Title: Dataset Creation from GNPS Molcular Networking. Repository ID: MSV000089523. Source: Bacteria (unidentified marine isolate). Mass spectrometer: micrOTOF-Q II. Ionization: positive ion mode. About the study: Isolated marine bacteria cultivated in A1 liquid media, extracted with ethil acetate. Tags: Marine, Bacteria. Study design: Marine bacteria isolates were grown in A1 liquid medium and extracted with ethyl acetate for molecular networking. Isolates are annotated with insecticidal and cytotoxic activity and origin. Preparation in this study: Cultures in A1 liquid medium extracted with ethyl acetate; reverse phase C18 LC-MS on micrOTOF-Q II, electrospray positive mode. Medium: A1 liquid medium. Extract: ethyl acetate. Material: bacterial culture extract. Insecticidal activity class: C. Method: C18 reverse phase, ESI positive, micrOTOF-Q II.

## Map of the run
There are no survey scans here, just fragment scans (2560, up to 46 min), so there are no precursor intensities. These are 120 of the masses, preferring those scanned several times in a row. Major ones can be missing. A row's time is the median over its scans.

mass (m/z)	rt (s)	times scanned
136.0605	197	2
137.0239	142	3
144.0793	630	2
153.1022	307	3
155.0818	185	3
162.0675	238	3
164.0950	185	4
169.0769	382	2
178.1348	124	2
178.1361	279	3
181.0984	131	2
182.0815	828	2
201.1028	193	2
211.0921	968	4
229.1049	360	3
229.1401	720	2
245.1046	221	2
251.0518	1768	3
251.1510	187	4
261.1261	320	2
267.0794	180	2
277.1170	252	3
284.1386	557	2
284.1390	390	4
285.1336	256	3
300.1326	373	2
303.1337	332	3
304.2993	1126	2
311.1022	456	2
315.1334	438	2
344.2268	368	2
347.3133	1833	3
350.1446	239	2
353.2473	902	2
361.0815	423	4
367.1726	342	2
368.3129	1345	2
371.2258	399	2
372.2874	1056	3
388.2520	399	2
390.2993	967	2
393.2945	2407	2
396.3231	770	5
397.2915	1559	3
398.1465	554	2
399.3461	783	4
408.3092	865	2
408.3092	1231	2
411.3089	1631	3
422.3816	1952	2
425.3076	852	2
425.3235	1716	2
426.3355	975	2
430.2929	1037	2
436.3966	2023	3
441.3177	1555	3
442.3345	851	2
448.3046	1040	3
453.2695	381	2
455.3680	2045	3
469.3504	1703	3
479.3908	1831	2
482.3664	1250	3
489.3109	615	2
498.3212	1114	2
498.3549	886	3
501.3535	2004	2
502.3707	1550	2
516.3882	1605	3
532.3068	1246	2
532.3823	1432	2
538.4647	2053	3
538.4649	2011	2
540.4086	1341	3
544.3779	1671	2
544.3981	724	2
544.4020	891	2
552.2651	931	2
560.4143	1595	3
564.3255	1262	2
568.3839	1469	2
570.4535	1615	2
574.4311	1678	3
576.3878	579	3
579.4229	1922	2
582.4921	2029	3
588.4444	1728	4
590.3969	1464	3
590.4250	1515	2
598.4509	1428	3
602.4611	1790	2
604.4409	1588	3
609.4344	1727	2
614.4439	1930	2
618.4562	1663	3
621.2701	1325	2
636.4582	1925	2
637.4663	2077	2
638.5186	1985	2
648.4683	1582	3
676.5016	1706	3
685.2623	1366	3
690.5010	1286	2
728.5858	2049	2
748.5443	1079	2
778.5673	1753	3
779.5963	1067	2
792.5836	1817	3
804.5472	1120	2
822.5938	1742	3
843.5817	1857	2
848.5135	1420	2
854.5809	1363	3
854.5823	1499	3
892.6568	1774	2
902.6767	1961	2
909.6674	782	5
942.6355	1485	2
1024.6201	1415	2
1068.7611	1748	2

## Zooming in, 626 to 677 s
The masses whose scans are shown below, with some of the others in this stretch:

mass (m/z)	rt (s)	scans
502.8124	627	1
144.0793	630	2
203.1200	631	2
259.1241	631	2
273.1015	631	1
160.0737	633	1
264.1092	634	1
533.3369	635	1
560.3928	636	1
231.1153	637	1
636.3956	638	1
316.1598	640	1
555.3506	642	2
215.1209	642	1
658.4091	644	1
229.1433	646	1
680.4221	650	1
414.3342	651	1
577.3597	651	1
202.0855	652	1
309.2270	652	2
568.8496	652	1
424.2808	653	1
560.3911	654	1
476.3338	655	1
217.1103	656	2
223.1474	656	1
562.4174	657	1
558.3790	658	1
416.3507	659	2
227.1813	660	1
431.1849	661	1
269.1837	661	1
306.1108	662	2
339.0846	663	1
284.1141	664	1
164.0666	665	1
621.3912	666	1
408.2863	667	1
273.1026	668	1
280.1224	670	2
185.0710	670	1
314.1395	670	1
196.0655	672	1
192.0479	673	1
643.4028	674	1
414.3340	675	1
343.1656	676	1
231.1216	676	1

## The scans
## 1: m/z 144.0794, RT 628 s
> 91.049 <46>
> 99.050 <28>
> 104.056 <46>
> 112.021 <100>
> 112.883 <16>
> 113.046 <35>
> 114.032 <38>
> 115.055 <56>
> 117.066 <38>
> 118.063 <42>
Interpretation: Tentative composition C10H10N+. Possibly formed in the source. Much of the strong signal is not assigned to this ion.

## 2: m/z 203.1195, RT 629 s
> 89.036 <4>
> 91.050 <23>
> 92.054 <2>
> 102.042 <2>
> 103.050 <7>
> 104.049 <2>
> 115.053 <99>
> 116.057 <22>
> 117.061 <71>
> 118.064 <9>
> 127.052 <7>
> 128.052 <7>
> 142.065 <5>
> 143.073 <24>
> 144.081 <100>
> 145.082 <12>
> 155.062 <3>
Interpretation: Ion C12H15N2O+, likely [M+H]+ of C12H14N2O; structure open. Confidence 0.90.
Ranked candidates for C12H14N2O [M+H]+:
- N-Acetyltryptamine, CC(=O)NCCc1c[nH]c2ccccc12 (0.19)
- other (0.81)
Fragment ions:
- 144.081 C10H10N+ (loss of C2H5NO)
- 142.065 C10H8N+ (loss of C2H7NO)
- 127.052 C10H7+ (loss of C2H8N2O)
- 115.053 C9H7+ (loss of C3H8N2O)

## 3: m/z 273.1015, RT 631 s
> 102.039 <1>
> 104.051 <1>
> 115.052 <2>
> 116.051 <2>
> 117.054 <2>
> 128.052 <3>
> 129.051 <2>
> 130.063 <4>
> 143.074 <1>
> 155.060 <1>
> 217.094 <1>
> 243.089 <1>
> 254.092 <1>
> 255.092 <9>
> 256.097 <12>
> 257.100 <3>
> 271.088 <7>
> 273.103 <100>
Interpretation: Mass differences fit H2O to 255.092, CH2O to 243.089. Fragments with one fitting formula: 117.054 C5H9O3+. Candidate ion formulas, none certain: C10H17N4O3S+, score 0.29.

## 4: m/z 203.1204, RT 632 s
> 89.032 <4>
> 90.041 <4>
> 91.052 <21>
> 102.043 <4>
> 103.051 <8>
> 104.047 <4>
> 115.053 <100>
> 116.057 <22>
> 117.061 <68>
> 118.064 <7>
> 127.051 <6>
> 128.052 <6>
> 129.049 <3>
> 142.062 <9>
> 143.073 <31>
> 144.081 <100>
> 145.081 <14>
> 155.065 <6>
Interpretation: Ion C12H15N2O+, likely [M+H]+ of C12H14N2O; structure open. Confidence 0.84. Class: Indoles and derivatives. A better scan would help confirm this.
Ranked candidates for C12H14N2O [M+H]+:
- N-Acetyltryptamine, CC(=O)NCCc1c[nH]c2ccccc12 (0.15)
- other (0.85)
Fragment ions:
- 144.081 C10H10N+ (loss of C2H5NO)
- 115.053 C9H7+ (loss of C3H8N2O)

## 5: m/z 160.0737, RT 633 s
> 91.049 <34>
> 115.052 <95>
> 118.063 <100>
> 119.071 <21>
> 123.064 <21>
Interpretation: Ion C10H10NO+, likely [M+H]+ of C10H9NO; structure open. A better scan would help confirm this. Confidence 0.77.
Fragment ions:
- 118.063 C8H8N+ (loss of C2H2O)
- 115.052 C9H7+ (loss of CH3NO)

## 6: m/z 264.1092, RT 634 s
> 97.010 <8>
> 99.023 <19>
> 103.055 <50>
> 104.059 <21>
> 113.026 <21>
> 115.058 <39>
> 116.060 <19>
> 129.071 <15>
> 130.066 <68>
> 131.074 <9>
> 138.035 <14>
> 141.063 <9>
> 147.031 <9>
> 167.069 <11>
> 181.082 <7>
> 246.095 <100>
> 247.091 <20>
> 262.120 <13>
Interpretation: Candidate ion formulas, none certain: C11H22NO2S2+, score 0.08.

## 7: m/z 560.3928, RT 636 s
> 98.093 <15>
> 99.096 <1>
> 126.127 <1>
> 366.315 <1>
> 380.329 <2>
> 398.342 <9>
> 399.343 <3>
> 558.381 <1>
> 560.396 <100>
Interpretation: Tentative composition C33H54NO6+.

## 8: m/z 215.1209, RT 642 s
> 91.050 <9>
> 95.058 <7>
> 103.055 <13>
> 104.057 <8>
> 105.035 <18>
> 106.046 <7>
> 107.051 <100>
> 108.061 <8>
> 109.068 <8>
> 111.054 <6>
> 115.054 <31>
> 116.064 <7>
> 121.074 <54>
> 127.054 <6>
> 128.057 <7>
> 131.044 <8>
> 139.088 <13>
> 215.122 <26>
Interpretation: Candidate ion formulas, none certain: C10H19N2OS+, score 0.22.

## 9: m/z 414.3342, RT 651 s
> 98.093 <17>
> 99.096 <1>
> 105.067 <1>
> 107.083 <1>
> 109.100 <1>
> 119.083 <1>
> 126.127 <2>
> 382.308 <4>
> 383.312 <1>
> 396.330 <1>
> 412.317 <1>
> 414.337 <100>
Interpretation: Ion C27H44NO2+, likely [M+H]+ of C27H43NO2; structure open.

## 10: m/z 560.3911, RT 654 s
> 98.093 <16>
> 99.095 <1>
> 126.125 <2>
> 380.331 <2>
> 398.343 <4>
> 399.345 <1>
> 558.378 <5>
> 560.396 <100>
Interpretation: Tentative composition C33H54NO6+.

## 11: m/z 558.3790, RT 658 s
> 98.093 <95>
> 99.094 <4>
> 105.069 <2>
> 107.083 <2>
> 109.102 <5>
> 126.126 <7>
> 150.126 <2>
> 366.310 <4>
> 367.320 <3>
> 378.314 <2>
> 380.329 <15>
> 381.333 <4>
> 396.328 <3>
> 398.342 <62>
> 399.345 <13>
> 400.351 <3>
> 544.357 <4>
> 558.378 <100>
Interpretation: Ion C33H52NO6+, likely [M+H]+ of C33H51NO6; structure open.

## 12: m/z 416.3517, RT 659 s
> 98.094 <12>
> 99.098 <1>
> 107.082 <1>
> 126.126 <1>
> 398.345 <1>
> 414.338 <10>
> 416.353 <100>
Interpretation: Composition C27H46NO2+; not identified further.

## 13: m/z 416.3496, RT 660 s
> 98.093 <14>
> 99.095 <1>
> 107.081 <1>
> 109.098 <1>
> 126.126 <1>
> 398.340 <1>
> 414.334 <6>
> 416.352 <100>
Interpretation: Composition C27H46NO2+; not identified further.

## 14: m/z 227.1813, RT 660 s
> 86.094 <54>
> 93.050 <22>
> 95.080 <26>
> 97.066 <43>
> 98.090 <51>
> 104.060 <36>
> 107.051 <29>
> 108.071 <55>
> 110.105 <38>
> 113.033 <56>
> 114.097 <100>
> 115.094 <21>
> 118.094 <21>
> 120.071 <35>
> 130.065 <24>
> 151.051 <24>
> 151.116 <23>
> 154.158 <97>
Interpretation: The ion at 114.097 would be the monomer if this is a proton-bound dimer.

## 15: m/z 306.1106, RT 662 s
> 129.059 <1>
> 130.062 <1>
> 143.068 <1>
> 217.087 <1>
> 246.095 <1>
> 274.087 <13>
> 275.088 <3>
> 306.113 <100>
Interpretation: Tentative composition C19H16NO3+. Confidence 0.51.
Fragment ions:
- 306.113 C19H16NO3+ (precursor)
- 274.087 C18H12NO2+ (loss of CH4O)
- 217.087 C13H13O3+ (loss of C6H3N)

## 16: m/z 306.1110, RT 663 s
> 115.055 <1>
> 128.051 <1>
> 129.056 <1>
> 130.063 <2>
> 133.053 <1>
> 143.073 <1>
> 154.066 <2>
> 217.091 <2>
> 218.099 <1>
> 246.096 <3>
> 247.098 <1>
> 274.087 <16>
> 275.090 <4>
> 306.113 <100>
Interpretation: Tentative composition C19H16NO3+. Confidence 0.51.
Fragment ions:
- 306.113 C19H16NO3+ (precursor)
- 274.087 C18H12NO2+ (loss of CH4O)
- 130.063 C9H8N+
- 115.055 C9H7+

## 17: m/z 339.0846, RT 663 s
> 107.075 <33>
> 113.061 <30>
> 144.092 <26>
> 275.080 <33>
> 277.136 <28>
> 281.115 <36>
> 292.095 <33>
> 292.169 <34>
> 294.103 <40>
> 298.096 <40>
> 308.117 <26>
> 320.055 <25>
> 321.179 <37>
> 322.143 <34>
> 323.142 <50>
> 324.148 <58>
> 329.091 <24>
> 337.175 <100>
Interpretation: Fragments with one fitting formula: 113.061 C6H9O2+.

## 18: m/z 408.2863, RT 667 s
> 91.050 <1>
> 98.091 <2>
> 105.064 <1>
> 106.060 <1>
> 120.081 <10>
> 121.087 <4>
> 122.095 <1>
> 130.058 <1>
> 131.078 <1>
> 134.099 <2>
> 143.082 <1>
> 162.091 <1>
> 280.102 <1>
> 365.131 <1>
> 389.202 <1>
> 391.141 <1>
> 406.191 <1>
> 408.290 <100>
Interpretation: Fragments with one fitting formula: 105.064 C3H9N2O2+. Candidate ion formulas, none certain: C22H38N3O4+, score 0.10.

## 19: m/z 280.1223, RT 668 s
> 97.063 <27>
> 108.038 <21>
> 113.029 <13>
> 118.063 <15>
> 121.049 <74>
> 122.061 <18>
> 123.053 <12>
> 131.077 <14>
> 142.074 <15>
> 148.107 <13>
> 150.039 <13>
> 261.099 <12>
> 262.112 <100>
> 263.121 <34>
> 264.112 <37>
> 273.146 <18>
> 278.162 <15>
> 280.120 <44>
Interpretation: Ion C12H18N5OS+, likely [M+H]+ of C12H17N5OS; structure open. A better scan would help confirm this. Confidence 0.71.
Fragment ions:
- 280.120 C12H18N5OS+ (precursor)
- 262.112 C12H16N5S+ (loss of H2O)
- 150.039 C5H4N5O+
- 122.061 C7H8NO+
- 121.049 C5H5N4+
- 118.063 C8H8N+
- 97.063 C6H9O+

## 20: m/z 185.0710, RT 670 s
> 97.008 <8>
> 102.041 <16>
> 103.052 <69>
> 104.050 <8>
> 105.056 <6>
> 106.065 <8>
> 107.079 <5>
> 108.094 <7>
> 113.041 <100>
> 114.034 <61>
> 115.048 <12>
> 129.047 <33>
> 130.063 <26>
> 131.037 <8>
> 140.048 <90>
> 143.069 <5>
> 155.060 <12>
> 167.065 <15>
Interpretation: Mass differences fit CH2O to 155.060, CH3NO to 140.048.

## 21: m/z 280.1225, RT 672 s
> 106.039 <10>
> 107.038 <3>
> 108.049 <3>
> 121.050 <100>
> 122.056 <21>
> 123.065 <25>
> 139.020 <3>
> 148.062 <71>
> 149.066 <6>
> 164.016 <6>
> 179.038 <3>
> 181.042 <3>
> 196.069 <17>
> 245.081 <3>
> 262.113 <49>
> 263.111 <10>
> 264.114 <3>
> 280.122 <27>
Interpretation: Ion C12H18N5OS+, likely [M+H]+ of C12H17N5OS; structure open. Confidence 0.76.
Ranked candidates for C12H17N5OS [M+H]+:
- CSc1nc(NCC=C(C)CO)c2c(ncn2C)n1 (0.13)
- other (0.87)
Fragment ions:
- 280.122 C12H18N5OS+ (precursor)
- 262.113 C12H16N5S+ (loss of H2O)
- 164.016 C8H6NOS+
- 148.062 C6H6N5+
- 123.065 C5H7N4+
- 121.050 C5H5N4+
- 106.039 C5H4N3+

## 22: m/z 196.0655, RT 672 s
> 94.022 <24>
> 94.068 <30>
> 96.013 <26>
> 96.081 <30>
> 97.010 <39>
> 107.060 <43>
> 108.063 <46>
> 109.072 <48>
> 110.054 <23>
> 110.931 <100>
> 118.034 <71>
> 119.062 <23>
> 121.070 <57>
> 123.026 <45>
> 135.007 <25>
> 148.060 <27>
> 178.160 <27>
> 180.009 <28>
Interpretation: Mass differences fit CH4S to 148.060.

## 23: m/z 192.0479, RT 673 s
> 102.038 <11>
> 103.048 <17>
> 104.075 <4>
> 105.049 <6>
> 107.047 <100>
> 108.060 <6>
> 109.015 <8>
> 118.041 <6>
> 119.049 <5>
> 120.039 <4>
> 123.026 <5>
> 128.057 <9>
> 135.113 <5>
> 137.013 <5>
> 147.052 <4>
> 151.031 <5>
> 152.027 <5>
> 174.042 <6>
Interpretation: Candidate ion formulas, none certain: C10H10NOS+, score 0.47.

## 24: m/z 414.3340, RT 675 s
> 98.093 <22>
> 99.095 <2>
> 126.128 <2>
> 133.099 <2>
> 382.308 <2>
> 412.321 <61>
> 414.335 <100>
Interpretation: Composition C27H44NO2+; not identified further.

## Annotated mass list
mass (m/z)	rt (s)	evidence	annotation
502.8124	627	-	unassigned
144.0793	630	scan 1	tentatively C10H10N+ (the spectrum may be mixed)
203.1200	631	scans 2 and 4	probably C12H14N2O [M+H]+
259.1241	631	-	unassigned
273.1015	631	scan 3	unassigned
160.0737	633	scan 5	probably C10H9NO [M+H]+
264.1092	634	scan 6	unassigned
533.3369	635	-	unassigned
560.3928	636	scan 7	tentatively C33H54NO6+
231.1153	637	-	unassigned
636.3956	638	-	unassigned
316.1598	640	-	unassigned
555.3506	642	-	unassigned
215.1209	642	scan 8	unassigned
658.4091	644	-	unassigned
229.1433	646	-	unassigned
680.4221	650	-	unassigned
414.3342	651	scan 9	probably C27H43NO2 [M+H]+
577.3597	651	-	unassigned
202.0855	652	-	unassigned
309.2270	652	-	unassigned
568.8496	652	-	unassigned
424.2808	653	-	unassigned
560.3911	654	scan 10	tentatively C33H54NO6+
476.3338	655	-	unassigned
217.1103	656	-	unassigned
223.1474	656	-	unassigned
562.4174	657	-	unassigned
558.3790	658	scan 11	probably C33H51NO6 [M+H]+
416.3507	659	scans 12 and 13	probably C27H46NO2+
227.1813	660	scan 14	unassigned
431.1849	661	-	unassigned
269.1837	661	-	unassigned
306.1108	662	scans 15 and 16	tentatively C19H16NO3+
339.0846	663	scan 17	unassigned
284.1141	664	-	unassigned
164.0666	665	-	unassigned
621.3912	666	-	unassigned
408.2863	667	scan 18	unassigned
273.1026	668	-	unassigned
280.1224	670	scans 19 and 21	probably C12H17N5OS [M+H]+
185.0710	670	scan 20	unassigned
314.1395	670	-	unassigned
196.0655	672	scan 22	unassigned
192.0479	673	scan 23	unassigned
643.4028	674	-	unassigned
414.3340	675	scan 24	probably C27H44NO2+
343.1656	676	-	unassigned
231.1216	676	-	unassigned